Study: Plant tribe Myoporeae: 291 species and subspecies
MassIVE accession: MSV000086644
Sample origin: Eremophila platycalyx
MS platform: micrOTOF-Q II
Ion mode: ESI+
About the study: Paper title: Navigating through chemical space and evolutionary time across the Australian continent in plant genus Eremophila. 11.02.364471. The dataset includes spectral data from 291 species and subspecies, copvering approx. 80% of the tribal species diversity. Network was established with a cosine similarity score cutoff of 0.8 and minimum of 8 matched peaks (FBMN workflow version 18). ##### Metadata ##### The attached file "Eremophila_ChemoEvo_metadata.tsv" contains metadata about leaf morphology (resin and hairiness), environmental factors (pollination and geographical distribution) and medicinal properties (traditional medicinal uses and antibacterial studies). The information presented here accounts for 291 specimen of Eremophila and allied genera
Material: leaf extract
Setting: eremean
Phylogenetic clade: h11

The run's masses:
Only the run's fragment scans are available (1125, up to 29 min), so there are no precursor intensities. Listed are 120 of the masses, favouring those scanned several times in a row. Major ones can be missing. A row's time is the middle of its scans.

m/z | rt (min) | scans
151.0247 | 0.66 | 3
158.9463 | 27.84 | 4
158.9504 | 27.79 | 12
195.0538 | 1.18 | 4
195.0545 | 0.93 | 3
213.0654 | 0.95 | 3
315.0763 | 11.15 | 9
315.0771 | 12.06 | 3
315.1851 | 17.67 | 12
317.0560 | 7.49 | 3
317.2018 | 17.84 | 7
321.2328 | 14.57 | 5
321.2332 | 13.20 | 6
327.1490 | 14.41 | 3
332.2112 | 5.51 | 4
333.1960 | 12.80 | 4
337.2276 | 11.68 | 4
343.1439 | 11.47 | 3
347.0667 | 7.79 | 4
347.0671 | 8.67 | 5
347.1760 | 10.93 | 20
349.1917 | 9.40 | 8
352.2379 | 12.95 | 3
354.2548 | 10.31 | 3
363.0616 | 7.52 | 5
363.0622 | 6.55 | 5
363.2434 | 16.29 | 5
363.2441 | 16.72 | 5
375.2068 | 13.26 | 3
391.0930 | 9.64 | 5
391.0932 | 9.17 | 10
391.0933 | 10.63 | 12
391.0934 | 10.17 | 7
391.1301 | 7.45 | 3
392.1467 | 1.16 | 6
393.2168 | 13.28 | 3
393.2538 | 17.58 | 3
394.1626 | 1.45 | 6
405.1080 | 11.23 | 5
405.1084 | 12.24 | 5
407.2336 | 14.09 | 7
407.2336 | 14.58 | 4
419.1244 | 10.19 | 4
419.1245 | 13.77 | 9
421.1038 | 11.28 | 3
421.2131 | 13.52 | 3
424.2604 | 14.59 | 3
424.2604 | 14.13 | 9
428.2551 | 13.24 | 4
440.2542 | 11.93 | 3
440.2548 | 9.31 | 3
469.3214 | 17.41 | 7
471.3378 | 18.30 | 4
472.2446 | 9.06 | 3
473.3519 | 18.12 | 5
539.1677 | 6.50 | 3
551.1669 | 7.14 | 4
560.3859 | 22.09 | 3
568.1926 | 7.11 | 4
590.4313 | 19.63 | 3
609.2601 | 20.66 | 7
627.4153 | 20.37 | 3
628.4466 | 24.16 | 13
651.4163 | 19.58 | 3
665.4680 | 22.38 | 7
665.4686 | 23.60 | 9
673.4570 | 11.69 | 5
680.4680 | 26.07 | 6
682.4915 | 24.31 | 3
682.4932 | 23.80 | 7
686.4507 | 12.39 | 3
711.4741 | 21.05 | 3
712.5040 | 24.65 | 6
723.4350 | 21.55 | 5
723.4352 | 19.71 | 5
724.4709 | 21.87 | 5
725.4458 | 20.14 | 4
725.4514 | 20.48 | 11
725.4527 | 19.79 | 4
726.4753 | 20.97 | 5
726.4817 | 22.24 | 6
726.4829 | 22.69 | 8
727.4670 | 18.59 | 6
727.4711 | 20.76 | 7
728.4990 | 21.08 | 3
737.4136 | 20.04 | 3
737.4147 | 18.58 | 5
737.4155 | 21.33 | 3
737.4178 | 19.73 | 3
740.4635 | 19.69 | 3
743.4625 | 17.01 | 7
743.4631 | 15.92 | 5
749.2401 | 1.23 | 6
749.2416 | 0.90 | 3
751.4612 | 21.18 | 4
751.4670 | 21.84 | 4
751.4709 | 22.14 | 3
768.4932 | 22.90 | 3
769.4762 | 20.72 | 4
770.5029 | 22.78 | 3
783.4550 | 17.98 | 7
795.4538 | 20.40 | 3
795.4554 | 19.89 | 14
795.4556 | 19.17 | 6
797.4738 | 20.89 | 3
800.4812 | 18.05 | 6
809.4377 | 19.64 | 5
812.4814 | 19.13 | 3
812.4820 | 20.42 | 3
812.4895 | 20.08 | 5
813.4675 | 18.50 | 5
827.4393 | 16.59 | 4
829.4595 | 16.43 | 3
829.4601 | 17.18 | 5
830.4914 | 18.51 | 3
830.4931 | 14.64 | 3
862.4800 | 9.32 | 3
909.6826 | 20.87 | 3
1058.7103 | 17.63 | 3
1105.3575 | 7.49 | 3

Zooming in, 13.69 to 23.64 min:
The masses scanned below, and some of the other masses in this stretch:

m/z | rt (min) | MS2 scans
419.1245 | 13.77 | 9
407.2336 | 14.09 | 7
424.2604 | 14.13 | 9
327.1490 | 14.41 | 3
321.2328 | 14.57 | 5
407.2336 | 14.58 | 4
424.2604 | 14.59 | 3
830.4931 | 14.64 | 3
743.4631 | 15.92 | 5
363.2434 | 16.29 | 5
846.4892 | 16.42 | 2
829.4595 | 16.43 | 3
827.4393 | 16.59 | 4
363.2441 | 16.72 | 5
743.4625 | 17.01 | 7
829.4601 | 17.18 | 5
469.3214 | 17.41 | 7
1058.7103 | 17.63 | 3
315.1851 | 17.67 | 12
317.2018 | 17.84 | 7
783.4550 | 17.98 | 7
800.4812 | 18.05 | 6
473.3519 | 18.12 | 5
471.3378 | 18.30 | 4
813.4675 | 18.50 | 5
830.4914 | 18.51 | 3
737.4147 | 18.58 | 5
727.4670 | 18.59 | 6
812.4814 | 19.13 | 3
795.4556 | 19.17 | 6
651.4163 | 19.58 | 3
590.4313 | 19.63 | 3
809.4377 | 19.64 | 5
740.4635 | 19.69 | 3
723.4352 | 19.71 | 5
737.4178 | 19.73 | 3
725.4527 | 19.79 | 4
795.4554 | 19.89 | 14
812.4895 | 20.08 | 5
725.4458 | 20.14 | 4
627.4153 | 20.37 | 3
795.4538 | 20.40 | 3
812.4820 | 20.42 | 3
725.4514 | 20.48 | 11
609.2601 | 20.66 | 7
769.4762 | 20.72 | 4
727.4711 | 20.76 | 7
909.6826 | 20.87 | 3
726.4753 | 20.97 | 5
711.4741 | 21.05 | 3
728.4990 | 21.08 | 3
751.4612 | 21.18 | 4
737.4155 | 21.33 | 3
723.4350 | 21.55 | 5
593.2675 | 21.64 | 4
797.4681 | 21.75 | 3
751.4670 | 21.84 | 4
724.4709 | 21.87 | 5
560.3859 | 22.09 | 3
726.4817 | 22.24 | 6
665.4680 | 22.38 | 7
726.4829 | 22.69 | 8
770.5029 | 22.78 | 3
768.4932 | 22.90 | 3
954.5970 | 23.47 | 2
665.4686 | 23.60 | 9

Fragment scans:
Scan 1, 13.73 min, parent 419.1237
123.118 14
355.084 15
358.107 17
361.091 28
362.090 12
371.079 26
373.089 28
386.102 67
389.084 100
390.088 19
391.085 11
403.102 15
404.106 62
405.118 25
Likely iron adduct ion: FeC16H29NO8+.

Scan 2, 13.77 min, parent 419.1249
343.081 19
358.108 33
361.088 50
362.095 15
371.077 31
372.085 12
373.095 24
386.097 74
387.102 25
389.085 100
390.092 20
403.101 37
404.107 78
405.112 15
Likely iron adduct ion: FeC16H29NO8+.

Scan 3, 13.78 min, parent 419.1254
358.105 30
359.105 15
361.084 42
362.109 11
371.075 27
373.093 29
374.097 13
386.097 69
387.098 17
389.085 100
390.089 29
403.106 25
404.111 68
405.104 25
Likely iron adduct ion: FeC16H29NO8+.

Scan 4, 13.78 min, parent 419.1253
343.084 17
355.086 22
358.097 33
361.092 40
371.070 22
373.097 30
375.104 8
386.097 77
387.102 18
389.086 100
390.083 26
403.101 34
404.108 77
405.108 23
Likely iron adduct ion: FeC16H29NO8+.

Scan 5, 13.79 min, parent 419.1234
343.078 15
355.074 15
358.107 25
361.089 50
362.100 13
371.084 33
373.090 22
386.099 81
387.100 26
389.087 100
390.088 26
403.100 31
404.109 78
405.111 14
Likely iron adduct ion: FeC16H29NO8+.

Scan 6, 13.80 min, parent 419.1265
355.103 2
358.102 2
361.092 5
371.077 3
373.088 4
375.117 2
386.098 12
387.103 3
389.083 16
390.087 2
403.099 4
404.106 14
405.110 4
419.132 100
Likely iron adduct ion: FeC16H29NO8+.

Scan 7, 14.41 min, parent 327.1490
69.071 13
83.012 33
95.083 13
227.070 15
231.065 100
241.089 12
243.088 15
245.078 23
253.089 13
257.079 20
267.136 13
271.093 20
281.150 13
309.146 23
Reads as metal adduct ion.

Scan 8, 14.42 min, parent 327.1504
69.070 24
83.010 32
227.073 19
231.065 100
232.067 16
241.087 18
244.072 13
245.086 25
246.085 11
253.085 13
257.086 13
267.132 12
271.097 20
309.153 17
Reads as metal adduct ion.

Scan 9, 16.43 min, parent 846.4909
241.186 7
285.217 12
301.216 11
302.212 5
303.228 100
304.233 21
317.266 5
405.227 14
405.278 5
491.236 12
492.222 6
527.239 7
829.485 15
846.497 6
Best ion formula, uncertain: C46H73NO11P+.
Peaks:
- 301.216 C20H29O2+
- 302.212 C19H28NO2+
- 303.228 C20H31O2+
- 317.266 C18H37O4+
- 527.239 C26H40O9P+
- 846.497 precursor

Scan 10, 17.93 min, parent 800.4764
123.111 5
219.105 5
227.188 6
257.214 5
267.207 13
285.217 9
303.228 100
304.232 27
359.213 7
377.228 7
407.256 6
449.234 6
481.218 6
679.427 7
Best ion formula, uncertain: C41H70NO14+. This ion alone may not settle the call.
Peaks:
- 267.207 C20H27+
- 303.228 C20H31O2+
- 407.256 C27H35O3+
- 449.234 C21H37O10+
- 679.427 C34H63O13+

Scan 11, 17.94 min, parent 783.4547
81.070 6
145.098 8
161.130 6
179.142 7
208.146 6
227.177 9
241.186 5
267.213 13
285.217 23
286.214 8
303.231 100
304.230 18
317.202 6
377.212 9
Best ion formula, uncertain: C41H67O14+.
Peaks:
- 81.070 C6H9+
- 179.142 C12H19O+
- 227.177 C17H23+
- 267.213 C20H27+
- 303.231 C20H31O2+

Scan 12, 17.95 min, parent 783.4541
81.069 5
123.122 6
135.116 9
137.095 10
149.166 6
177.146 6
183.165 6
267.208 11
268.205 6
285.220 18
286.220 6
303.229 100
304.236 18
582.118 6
Best ion formula, uncertain: C41H67O14+.
Peaks:
- 81.069 C6H9+
- 135.116 C10H15+
- 137.095 C9H13O+
- 267.208 C20H27+
- 285.220 C20H29O+
- 303.229 C20H31O2+

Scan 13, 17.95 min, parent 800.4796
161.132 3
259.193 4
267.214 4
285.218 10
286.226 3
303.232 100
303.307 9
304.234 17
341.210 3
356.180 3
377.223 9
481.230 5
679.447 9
Best ion formula, uncertain: C41H70NO14+.
Peaks:
- 285.218 C20H29O+
- 303.232 C20H31O2+
- 303.307 C22H39+
- 377.223 C29H29+
- 481.230 C21H37O12+
- 679.447 C38H63O10+

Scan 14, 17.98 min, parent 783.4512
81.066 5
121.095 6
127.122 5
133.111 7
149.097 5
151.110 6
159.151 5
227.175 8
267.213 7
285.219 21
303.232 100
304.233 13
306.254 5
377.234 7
Best ion formula, uncertain: C41H67O14+.
Peaks:
- 149.097 C10H13O+
- 151.110 C10H15O+
- 267.213 C20H27+
- 285.219 C20H29O+
- 303.232 C20H31O2+
- 377.234 C22H33O5+

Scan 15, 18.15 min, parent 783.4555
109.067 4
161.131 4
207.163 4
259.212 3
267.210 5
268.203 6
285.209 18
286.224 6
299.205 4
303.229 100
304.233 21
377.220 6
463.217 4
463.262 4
Best ion formula, uncertain: C41H67O14+. A better scan would help confirm this.
Peaks:
- 161.131 C12H17+
- 267.210 C20H27+
- 285.209 C16H29O4+
- 303.229 C20H31O2+
- 377.220 C18H33O8+
- 463.217 C21H35O11+

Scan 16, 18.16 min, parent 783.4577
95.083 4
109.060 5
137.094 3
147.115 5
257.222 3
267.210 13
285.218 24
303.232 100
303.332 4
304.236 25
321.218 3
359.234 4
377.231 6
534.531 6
Best ion formula, uncertain: C41H67O14+. A better scan would help confirm this.
Peaks:
- 147.115 C11H15+
- 267.210 C20H27+
- 285.218 C20H29O+
- 303.232 C20H31O2+
- 359.234 C26H31O+
- 377.231 C22H33O5+

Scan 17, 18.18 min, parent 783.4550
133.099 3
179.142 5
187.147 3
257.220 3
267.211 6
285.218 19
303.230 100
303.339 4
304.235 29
Best ion formula, uncertain: C41H67O14+.
Peaks:
- 179.142 C12H19O+
- 267.211 C20H27+
- 285.218 C20H29O+
- 303.230 C20H31O2+

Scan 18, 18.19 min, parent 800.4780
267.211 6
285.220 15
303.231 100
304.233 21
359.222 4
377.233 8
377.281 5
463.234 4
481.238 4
Best ion formula, uncertain: C41H70NO14+.
Peaks:
- 267.211 C20H27+
- 285.220 C20H29O+
- 303.231 C20H31O2+
- 377.233 C22H33O5+
- 377.281 C27H37O+
- 481.238 C25H37O9+

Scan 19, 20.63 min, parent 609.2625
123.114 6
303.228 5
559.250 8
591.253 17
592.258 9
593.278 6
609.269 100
Best ion formula, uncertain: C32H42NaO10+. A better scan would help confirm this.
Peaks:
- 591.253 C32H40NaO9+
- 609.269 precursor

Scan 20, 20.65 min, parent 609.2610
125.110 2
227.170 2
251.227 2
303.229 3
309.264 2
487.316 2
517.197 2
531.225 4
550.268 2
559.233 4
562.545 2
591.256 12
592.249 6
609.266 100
Best ion formula, uncertain: C32H42NaO10+. A better scan would help confirm this.

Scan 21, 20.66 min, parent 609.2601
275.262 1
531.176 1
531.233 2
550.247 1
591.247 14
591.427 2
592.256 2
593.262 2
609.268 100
Best ion formula, uncertain: C32H42NaO10+. A better scan would help confirm this.

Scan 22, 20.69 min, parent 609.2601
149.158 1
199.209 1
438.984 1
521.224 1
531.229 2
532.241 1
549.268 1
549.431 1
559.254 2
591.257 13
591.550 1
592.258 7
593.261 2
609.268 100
Best ion formula, uncertain: C32H42NaO10+. A better scan would help confirm this.
Peaks:
- 531.229 C30H36NaO7+
- 591.257 C32H40NaO9+
- 609.268 precursor

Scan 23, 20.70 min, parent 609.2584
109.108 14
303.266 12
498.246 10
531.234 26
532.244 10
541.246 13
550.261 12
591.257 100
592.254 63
Best ion formula, uncertain: C32H42NaO10+. A better scan would help confirm this.
Peaks:
- 591.257 C32H40NaO9+

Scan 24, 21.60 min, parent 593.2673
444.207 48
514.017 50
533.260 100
Best ion formula, uncertain: C32H42NaO9+. A better scan would help confirm this.

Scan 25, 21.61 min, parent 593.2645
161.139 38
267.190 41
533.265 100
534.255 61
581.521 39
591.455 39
Best ion formula, uncertain: C32H42NaO9+. A better scan would help confirm this.

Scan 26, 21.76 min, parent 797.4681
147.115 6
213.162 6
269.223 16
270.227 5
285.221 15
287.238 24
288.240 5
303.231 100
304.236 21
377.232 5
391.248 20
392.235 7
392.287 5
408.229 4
Best ion formula, uncertain: C42H69O14+.
Peaks:
- 147.115 C11H15+
- 213.162 C16H21+
- 269.223 C20H29+
- 285.221 C20H29O+
- 287.238 C20H31O+
- 303.231 C20H31O2+
- 377.232 C22H33O5+
- 391.248 C23H35O5+

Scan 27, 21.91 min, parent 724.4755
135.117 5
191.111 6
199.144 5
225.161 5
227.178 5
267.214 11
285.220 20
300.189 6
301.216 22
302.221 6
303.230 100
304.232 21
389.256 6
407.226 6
Best ion formula, uncertain: C36H71NO11P+.
Peaks:
- 135.117 C10H15+
- 225.161 C10H26O3P+
- 227.178 C17H23+
- 285.220 C20H29O+
- 301.216 C20H29O2+
- 303.230 C20H31O2+
Chance of each structure for C36H67O11P [M+NH4]+:
- PA(13:0/PGF1alpha), CCCCCCCCCCCCC(=O)OCC(COP(=O)(O)O)OC(=O)CCCCCCC1C(O)CC(O)C1C=CC(O)CCCCC, p=16%
- CCCCCCCCCCCCC(=O)OC(COC(=O)CCCCCCC1C(O)CC(O)C1C=CC(O)CCCCC)COP(=O)(O)O, p=7%
- CCCCCC(O)C=CC1C(O)CC(O)C1CCCCCCC(=O)OCC(COP(=O)(O)O)OC(=O)CCCCCCCCC(C)CC, p=4%
- CCCCCC(O)C=CC1C(O)CC(O)C1CCCCCCC(=O)OCC(COP(=O)(O)O)OC(=O)CCCCCCCCCC(C)C, p=3%
- not listed, p=70%

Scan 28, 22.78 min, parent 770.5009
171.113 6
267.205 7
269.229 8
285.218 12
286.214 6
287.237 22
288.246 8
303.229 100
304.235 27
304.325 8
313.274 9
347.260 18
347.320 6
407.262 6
Best ion formula, uncertain: C41H73NO10P+.
Peaks:
- 269.229 C20H29+
- 285.218 C20H29O+
- 287.237 C20H31O+
- 303.229 C20H31O2+
- 313.274 C19H37O3+

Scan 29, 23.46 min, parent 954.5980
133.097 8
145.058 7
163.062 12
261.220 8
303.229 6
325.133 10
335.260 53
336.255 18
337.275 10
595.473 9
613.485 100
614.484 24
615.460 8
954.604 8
Best ion formula, uncertain: C51H89NO13P+. A better scan would help confirm this.
Peaks:
- 261.220 C18H29O+
- 303.229 C20H31O2+
- 335.260 C21H35O3+
- 336.255 C20H34NO3+
- 337.275 C21H37O3+
- 954.604 precursor

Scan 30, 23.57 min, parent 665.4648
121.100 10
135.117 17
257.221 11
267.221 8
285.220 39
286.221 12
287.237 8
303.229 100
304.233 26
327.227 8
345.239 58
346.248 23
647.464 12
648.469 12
Best ion formula, uncertain: C38H65O9+.
Peaks:
- 121.100 C9H13+
- 135.117 C10H15+
- 285.220 C20H29O+
- 287.237 C20H31O+
- 303.229 C20H31O2+
- 345.239 C22H33O3+

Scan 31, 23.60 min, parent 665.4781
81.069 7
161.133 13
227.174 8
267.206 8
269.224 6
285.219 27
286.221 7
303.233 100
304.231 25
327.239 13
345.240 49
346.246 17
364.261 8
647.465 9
Best ion formula, uncertain: C42H65O6+.
Peaks:
- 81.069 C6H9+
- 161.133 C12H17+
- 269.224 C20H29+
- 285.219 C20H29O+
- 303.233 C20H31O2+
- 345.240 C22H33O3+
- 647.465 C42H63O5+

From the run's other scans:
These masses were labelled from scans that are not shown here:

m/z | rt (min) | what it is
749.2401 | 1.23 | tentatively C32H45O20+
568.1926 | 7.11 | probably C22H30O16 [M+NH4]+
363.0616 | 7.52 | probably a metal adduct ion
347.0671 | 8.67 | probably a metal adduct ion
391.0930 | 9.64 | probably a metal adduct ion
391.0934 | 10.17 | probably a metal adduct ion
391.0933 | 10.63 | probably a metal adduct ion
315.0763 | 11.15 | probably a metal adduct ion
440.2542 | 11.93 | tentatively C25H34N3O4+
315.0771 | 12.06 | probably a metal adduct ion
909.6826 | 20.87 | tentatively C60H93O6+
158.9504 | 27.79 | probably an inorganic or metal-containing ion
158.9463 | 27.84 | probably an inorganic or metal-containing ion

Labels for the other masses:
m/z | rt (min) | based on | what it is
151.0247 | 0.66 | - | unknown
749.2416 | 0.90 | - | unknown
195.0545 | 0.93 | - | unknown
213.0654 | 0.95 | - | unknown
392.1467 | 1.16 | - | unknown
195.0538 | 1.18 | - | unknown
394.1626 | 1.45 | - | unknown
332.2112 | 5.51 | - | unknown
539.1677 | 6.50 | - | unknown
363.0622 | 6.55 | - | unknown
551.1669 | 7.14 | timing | probably [M+H]+ of the molecule that gives 568.1926 (C22H30O16)
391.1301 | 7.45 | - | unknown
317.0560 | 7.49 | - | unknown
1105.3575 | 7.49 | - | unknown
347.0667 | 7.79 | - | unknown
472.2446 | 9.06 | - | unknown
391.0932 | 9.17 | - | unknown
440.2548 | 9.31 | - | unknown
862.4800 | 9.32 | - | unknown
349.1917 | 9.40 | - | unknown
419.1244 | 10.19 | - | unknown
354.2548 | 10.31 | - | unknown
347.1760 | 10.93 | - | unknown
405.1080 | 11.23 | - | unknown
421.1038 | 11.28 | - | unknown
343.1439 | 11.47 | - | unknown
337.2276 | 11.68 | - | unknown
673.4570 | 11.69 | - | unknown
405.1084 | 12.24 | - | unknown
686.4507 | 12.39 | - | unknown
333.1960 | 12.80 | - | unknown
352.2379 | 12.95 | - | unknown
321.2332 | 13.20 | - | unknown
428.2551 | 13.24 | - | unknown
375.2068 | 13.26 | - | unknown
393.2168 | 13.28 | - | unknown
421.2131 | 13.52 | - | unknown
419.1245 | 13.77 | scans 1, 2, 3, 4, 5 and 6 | probably an iron adduct ion
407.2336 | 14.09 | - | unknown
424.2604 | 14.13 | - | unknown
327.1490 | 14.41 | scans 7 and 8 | probably a metal adduct ion
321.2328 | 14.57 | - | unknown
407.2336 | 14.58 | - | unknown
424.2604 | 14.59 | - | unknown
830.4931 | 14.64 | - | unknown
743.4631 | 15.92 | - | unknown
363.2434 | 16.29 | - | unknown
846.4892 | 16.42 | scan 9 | tentatively C46H73NO11P+
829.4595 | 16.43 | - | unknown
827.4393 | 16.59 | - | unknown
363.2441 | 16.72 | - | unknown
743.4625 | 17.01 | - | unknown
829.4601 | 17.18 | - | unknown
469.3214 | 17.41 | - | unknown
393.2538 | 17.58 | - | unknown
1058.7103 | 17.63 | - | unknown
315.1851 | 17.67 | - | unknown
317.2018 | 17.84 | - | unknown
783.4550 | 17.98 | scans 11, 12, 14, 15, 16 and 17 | tentatively C41H67O14+
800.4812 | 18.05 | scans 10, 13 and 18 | tentatively C41H70NO14+
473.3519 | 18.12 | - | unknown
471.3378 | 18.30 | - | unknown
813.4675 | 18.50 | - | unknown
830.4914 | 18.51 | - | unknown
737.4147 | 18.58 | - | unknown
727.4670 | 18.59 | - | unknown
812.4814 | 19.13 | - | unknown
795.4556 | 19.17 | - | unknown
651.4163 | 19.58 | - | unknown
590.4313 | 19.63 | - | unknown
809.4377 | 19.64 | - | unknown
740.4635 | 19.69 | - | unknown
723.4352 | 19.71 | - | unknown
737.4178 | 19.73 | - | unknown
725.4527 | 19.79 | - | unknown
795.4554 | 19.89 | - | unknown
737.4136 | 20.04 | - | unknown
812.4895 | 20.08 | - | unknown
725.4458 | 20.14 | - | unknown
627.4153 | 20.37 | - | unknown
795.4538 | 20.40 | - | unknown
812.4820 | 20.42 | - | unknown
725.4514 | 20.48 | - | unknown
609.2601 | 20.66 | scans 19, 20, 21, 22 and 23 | tentatively C32H42NaO10+
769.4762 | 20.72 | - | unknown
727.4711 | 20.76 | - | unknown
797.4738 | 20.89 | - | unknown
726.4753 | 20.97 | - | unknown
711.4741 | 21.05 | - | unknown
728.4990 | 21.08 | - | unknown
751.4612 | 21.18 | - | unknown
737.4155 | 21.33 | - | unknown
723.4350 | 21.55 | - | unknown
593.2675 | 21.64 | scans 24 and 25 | tentatively C32H42NaO9+
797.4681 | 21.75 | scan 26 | tentatively C42H69O14+
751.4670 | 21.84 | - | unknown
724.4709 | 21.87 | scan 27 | tentatively C36H71NO11P+
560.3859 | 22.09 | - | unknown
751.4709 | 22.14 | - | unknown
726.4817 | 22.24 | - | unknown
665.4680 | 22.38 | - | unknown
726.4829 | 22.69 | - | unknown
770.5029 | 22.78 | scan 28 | tentatively C41H73NO10P+
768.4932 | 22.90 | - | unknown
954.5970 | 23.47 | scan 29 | tentatively C51H89NO13P+
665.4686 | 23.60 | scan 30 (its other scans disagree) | tentatively C38H65O9+
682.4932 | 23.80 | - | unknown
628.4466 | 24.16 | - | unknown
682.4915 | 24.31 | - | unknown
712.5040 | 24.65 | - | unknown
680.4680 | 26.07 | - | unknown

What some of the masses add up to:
- At 7.11 min, 2 masses probably come from one molecule, C22H30O16: 568.1926 [M+NH4]+ and 551.1669 [M+H]+.